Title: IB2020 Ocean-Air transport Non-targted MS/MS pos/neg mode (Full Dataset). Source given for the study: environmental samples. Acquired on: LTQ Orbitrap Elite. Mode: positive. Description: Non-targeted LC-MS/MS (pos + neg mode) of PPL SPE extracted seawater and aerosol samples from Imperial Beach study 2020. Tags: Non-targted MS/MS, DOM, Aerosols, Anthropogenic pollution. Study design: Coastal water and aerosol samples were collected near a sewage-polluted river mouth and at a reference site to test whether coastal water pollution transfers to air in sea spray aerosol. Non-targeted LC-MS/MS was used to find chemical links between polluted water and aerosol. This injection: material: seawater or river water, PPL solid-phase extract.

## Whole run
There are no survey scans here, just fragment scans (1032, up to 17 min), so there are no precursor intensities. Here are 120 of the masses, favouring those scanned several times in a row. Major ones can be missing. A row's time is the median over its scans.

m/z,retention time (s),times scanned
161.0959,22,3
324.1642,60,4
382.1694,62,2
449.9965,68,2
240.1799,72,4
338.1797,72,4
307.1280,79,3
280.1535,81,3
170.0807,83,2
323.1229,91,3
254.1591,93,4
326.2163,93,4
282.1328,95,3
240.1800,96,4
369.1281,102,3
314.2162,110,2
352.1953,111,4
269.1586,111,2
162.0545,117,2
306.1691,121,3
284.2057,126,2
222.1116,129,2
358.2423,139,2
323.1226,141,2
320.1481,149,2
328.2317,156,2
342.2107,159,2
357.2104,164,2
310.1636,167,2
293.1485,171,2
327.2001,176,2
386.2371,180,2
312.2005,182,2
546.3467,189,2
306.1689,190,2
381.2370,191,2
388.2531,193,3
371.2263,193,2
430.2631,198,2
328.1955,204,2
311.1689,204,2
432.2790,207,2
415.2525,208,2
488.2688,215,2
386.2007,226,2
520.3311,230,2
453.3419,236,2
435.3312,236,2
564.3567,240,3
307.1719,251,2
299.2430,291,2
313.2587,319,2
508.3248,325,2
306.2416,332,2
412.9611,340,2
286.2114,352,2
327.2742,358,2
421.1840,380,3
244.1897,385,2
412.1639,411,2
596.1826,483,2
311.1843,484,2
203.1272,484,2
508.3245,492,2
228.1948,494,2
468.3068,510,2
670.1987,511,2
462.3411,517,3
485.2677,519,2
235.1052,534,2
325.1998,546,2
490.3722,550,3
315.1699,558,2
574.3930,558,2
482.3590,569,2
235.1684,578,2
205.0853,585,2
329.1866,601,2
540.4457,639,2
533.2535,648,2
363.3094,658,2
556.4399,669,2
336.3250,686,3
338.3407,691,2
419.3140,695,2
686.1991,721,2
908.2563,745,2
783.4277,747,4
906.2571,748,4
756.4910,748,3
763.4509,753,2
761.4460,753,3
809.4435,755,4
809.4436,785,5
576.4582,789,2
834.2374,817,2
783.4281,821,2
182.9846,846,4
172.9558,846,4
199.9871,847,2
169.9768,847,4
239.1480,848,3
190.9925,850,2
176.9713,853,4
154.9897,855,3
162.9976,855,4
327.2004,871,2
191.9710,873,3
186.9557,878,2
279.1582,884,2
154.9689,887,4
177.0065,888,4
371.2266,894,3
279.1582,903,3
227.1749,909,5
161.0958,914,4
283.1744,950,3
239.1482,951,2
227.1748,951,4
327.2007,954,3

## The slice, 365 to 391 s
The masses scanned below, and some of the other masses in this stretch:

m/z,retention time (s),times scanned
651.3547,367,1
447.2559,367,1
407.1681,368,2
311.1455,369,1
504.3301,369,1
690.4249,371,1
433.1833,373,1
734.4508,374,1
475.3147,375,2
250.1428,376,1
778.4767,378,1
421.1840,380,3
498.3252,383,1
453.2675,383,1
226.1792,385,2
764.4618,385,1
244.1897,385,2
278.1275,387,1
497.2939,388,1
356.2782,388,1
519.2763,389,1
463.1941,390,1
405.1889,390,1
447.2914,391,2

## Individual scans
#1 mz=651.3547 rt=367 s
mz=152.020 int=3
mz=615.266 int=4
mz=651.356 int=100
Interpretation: Composition C29H56NaO14+; not identified further. This ion alone may not settle the call.

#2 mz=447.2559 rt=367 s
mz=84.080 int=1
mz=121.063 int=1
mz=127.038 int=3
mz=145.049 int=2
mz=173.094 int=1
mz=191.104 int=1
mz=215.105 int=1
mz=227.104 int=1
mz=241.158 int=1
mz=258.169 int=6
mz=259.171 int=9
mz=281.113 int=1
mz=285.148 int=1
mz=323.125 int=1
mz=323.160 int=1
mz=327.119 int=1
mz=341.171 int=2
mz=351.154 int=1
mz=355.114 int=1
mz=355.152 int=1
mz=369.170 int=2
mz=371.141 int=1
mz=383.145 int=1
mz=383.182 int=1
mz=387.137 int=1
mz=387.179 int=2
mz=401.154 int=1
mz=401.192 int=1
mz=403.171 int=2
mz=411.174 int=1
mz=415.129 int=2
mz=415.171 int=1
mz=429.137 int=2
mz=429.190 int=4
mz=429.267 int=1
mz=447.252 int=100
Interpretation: Fragments with one fitting formula: 145.049 C6H9O4+, 127.038 C6H7O3+. Formula: undetermined. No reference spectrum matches.

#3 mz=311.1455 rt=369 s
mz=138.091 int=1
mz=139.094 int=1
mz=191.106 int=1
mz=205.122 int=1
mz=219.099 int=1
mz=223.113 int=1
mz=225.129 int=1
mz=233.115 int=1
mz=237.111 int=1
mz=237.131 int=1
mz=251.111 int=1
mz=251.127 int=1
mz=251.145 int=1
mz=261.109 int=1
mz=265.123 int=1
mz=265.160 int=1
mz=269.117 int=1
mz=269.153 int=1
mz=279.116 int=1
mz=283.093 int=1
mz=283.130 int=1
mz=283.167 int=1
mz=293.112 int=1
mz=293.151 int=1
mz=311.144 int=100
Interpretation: Best ion formula, uncertain: C14H24NaO6+. A better scan would help confirm this.

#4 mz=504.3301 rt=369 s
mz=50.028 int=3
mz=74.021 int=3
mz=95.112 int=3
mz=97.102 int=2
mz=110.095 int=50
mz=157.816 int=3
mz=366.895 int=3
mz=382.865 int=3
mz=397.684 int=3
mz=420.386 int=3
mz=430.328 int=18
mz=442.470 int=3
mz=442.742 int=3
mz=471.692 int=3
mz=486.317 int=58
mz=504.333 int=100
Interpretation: Losses from the precursor: H2O to 486.317, C2H2O3 to 430.328. Ranked ion formulas (unconfirmed): C29H46NO6+ 0.94. The first would be C29H45NO6 as [M+H]+. Assuming C29H46NO6+: fragment formulas: 486.317 C29H44NO5+, 430.328 C27H44NO3+, 110.095 C7H12N+, 97.102 C7H13+. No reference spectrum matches.

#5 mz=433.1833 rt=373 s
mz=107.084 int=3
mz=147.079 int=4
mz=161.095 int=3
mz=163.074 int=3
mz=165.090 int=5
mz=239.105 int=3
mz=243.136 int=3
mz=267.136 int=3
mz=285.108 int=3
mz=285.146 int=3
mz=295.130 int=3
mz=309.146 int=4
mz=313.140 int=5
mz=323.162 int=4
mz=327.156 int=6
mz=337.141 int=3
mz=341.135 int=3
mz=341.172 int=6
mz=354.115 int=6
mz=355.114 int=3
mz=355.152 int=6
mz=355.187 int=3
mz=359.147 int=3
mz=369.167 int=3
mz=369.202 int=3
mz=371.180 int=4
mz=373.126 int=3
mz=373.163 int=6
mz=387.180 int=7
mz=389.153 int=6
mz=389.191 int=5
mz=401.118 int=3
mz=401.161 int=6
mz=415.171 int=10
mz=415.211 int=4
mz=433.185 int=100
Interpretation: Best ion formula, uncertain: C23H29O8+. Estimated probability 0.78.
Peaks:
  433.185 = C23H29O8+ precursor
  415.171 = C23H27O7+ (loss of H2O)
  373.126 = C20H21O7+ (loss of C3H8O)
  369.167 = C22H25O5+ (loss of CH2O2 + H2O)
  359.147 = C20H23O6+ (loss of C3H6O2)
  355.187 = C22H27O4+ (loss of CH2O4)
  355.152 = C21H23O5+ (loss of C2H6O3)
  355.114 = C20H19O6+
  341.172 = C21H25O4+ (loss of C2H4O4)
  337.141 = C21H21O4+
  327.156 = C20H23O4+ (loss of C3H6O4)
  323.162 = C21H23O3+ (loss of C2H6O5)
  313.140 = C19H21O4+ (loss of C4H8O4)
  309.146 = C20H21O3+ (loss of C3H8O5)
  285.146 = C18H21O3+ (loss of C5H8O5)
  267.136 = C18H19O2+ (loss of C5H10O6)
  243.136 = C16H19O2+ (loss of C7H10O6)
  239.105 = C16H15O2+ (loss of C7H14O6)
  165.090 = C10H13O2+
  163.074 = C10H11O2+
  161.095 = C11H13O+
  147.079 = C10H11O+
  107.084 = C8H11+

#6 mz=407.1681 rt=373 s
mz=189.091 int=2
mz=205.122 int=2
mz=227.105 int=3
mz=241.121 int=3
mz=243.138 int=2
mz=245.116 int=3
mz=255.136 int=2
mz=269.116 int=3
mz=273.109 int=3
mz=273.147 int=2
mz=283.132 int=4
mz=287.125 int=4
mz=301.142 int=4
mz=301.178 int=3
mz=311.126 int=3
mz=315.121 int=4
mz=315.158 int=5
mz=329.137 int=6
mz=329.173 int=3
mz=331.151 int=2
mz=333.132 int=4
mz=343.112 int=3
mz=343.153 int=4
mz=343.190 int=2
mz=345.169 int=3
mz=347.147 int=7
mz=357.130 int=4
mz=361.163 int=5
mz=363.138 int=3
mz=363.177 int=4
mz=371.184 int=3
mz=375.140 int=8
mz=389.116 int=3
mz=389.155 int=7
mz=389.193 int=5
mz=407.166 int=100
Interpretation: Best ion formula, uncertain: C21H27O8+. A better scan would help confirm this. Estimated probability 0.84.
Peaks:
  407.166 = C21H27O8+ precursor
  375.140 = C20H23O7+ (loss of CH4O)
  363.177 = C20H27O6+ (loss of CO2)
  357.130 = C20H21O6+
  347.147 = C19H23O6+ (loss of C2H4O2)
  343.153 = C20H23O5+ (loss of CH2O2 + H2O)
  333.132 = C18H21O6+ (loss of C3H6O2)
  329.173 = C20H25O4+ (loss of CH2O4)
  329.137 = C19H21O5+ (loss of C2H6O3)
  315.121 = C18H19O5+ (loss of C3H8O3)
  311.126 = C19H19O4+
  301.178 = C19H25O3+ (loss of C2H2O5)
  301.142 = C18H21O4+ (loss of C3H6O4)
  283.132 = C18H19O3+ (loss of C3H8O5)
  273.147 = C17H21O3+ (loss of C4H6O5)
  255.136 = C17H19O2+ (loss of C4H8O6)
  245.116 = C15H17O3+ (loss of C6H10O5)
  241.121 = C16H17O2+ (loss of C5H10O6)
  227.105 = C15H15O2+ (loss of C6H12O6)
  189.091 = C12H13O2+

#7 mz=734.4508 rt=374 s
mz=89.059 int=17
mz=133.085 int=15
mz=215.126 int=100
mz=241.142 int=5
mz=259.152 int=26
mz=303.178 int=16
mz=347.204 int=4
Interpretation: Likely formula C33H64O16 ([M+NH4]+, ion C33H68NO16+). Estimated probability 0.87.
Peaks:
  347.204 = C17H31O7+
  303.178 = C15H27O6+
  259.152 = C13H23O5+
  241.142 = C13H21O4+
  215.126 = C11H19O4+
  133.085 = C6H13O3+
  89.059 = C4H9O2+

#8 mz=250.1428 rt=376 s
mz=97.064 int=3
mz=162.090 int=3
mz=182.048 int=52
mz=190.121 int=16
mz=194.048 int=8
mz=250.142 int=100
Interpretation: Composition C14H20NO3+; not identified further.

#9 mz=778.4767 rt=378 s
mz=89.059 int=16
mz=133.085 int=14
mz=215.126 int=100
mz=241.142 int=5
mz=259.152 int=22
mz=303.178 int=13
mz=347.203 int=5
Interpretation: Likely formula C35H68O17 ([M+NH4]+, ion C35H72NO17+). Estimated probability 0.99.
Possible structures for C35H68O17 [M+NH4]+ (probability):
  22% O=C(O)CCCCCCCC(=O)OCCOCCOCCOCCOCCOCCOCCOCCOCCOCCOCCOCCOCCO (in silico)
  78% something else
Peaks:
  347.203 = C17H31O7+
  303.178 = C15H27O6+
  259.152 = C13H23O5+
  241.142 = C13H21O4+
  215.126 = C11H19O4+
  133.085 = C6H13O3+
  89.059 = C4H9O2+

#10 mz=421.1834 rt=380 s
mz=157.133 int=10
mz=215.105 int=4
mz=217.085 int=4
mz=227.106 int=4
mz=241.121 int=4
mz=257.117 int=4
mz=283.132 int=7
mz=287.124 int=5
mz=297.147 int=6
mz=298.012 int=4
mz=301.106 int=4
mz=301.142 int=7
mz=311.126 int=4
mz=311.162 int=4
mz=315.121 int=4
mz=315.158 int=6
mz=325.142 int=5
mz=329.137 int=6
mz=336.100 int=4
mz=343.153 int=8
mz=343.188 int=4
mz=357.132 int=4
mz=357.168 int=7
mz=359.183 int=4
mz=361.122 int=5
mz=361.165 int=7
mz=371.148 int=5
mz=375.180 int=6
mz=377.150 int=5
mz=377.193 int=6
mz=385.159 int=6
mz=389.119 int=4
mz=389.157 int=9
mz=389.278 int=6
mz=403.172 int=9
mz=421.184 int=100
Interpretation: Likely formula C22H28O8 ([M+H]+, ion C22H29O8+).

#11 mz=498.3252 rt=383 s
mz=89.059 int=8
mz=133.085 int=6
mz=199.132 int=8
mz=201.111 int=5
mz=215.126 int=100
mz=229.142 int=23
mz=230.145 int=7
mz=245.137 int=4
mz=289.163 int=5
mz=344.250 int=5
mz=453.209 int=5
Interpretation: Best ion formula, uncertain: C23H48NO10+. This ion alone may not settle the call. Estimated probability 0.54.
Peaks:
  245.137 = C12H21O5+
  229.142 = C12H21O4+
  215.126 = C11H19O4+
  201.111 = C10H17O4+
  199.132 = C11H19O3+
  133.085 = C6H13O3+
  89.059 = C4H9O2+

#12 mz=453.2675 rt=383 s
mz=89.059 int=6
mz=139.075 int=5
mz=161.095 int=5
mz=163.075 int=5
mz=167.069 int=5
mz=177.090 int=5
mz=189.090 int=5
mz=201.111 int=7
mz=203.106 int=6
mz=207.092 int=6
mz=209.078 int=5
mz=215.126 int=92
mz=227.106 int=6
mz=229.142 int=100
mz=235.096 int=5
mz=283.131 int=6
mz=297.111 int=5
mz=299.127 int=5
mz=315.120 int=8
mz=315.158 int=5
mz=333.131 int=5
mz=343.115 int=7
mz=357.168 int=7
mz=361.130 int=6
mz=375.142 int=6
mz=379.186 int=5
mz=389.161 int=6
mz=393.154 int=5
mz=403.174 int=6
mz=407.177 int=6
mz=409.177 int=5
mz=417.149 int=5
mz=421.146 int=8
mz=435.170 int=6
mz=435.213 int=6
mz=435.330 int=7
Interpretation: Best ion formula, uncertain: C21H41O10+. This ion alone may not settle the call. Estimated probability 0.65.
Peaks:
  229.142 = C12H21O4+
  227.106 = C15H15O2+
  215.126 = C11H19O4+
  203.106 = C13H15O2+
  201.111 = C10H17O4+
  189.090 = C12H13O2+
  177.090 = C11H13O2+
  167.069 = C9H11O3+
  163.075 = C10H11O2+
  161.095 = C11H13O+
  139.075 = C8H11O2+
  89.059 = C4H9O2+

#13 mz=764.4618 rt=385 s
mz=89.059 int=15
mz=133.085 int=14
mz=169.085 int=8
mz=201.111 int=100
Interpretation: Likely formula C34H66O17 ([M+NH4]+, ion C34H70NO17+). Estimated probability 0.81.
Possible structures for C34H66O17 [M+NH4]+ (probability):
  12% COC(=O)CCCCCC(=O)OCCOCCOCCOCCOCCOCCOCCOCCOCCOCCOCCOCCOCCO (in silico)
  4% O=C(O)CCCCCCC(=O)OCCOCCOCCOCCOCCOCCOCCOCCOCCOCCOCCOCCOCCO (in silico)
  84% something else
Peaks:
  201.111 = C10H17O4+
  169.085 = C9H13O3+
  133.085 = C6H13O3+
  89.059 = C4H9O2+

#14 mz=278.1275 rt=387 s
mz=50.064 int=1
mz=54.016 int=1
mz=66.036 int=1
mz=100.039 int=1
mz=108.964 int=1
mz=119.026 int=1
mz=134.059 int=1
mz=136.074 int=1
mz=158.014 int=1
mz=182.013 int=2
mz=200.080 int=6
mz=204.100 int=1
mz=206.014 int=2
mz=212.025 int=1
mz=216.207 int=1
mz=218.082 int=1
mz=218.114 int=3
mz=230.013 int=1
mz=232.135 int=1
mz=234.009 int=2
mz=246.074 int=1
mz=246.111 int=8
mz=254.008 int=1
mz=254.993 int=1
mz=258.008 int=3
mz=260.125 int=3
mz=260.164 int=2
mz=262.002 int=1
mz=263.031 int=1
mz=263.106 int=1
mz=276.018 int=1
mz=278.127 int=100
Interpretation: Losses from the precursor: C6H6 to 200.080. Fragments with one fitting formula: 100.039 C4H6NO2+. Formula: undetermined. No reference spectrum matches.

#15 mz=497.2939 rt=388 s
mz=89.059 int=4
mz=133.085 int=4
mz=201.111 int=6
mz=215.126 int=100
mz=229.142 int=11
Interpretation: Best ion formula, uncertain: C23H45O11+. This ion alone may not settle the call. Estimated probability 0.66.
Peaks:
  229.142 = C12H21O4+
  215.126 = C11H19O4+
  201.111 = C10H17O4+
  133.085 = C6H13O3+
  89.059 = C4H9O2+

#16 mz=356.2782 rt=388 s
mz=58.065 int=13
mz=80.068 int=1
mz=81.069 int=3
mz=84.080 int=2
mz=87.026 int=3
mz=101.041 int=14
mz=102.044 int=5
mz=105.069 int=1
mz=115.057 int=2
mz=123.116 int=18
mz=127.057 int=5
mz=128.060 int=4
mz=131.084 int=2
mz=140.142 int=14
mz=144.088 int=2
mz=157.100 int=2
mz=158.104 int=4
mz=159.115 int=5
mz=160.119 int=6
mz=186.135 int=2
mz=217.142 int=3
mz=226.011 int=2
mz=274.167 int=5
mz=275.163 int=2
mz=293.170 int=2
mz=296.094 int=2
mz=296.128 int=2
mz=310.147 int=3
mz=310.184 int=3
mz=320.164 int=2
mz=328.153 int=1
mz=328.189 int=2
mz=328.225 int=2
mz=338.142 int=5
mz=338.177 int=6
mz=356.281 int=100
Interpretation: Fragments with one fitting formula: 140.142 C9H18N+, 131.084 C10H11+, 123.116 C9H15+, 105.069 C8H9+, 84.080 C5H10N+, 81.069 C6H9+, 58.065 C3H8N+. Formula: undetermined. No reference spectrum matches.

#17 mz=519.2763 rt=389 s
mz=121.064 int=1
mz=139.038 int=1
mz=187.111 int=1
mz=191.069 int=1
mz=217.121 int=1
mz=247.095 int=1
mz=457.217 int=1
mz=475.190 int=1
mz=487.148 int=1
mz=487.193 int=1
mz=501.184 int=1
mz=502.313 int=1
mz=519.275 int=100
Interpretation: Best ion formula, uncertain: C23H44NaO11+. This ion alone may not settle the call.

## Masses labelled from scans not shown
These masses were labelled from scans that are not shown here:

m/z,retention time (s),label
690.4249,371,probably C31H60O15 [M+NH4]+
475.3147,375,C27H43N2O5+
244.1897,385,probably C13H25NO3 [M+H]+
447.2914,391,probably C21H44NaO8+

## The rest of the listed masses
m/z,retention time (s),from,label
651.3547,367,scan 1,probably C29H56NaO14+
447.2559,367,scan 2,unassigned
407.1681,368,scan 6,tentatively C21H27O8+
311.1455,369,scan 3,tentatively C14H24NaO6+
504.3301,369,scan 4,unassigned
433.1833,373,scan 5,tentatively C23H29O8+
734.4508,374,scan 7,probably C33H64O16 [M+NH4]+
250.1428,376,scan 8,probably C14H20NO3+
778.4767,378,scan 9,probably C35H68O17 [M+NH4]+
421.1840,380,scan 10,probably C22H28O8 [M+H]+
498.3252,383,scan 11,tentatively C23H48NO10+
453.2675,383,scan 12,tentatively C21H41O10+
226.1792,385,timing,probably [M+H-H2O]+ of the molecule that gives 244.1897 (C13H25NO3)
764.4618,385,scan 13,probably C34H66O17 [M+NH4]+
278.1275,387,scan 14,unassigned
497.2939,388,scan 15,tentatively C23H45O11+
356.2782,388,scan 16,unassigned
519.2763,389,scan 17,tentatively C23H44NaO11+
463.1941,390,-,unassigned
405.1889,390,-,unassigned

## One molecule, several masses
- At 385 s, 2 masses probably come from one molecule, C13H25NO3: 244.1897 [M+H]+ and 226.1792 [M+H-H2O]+.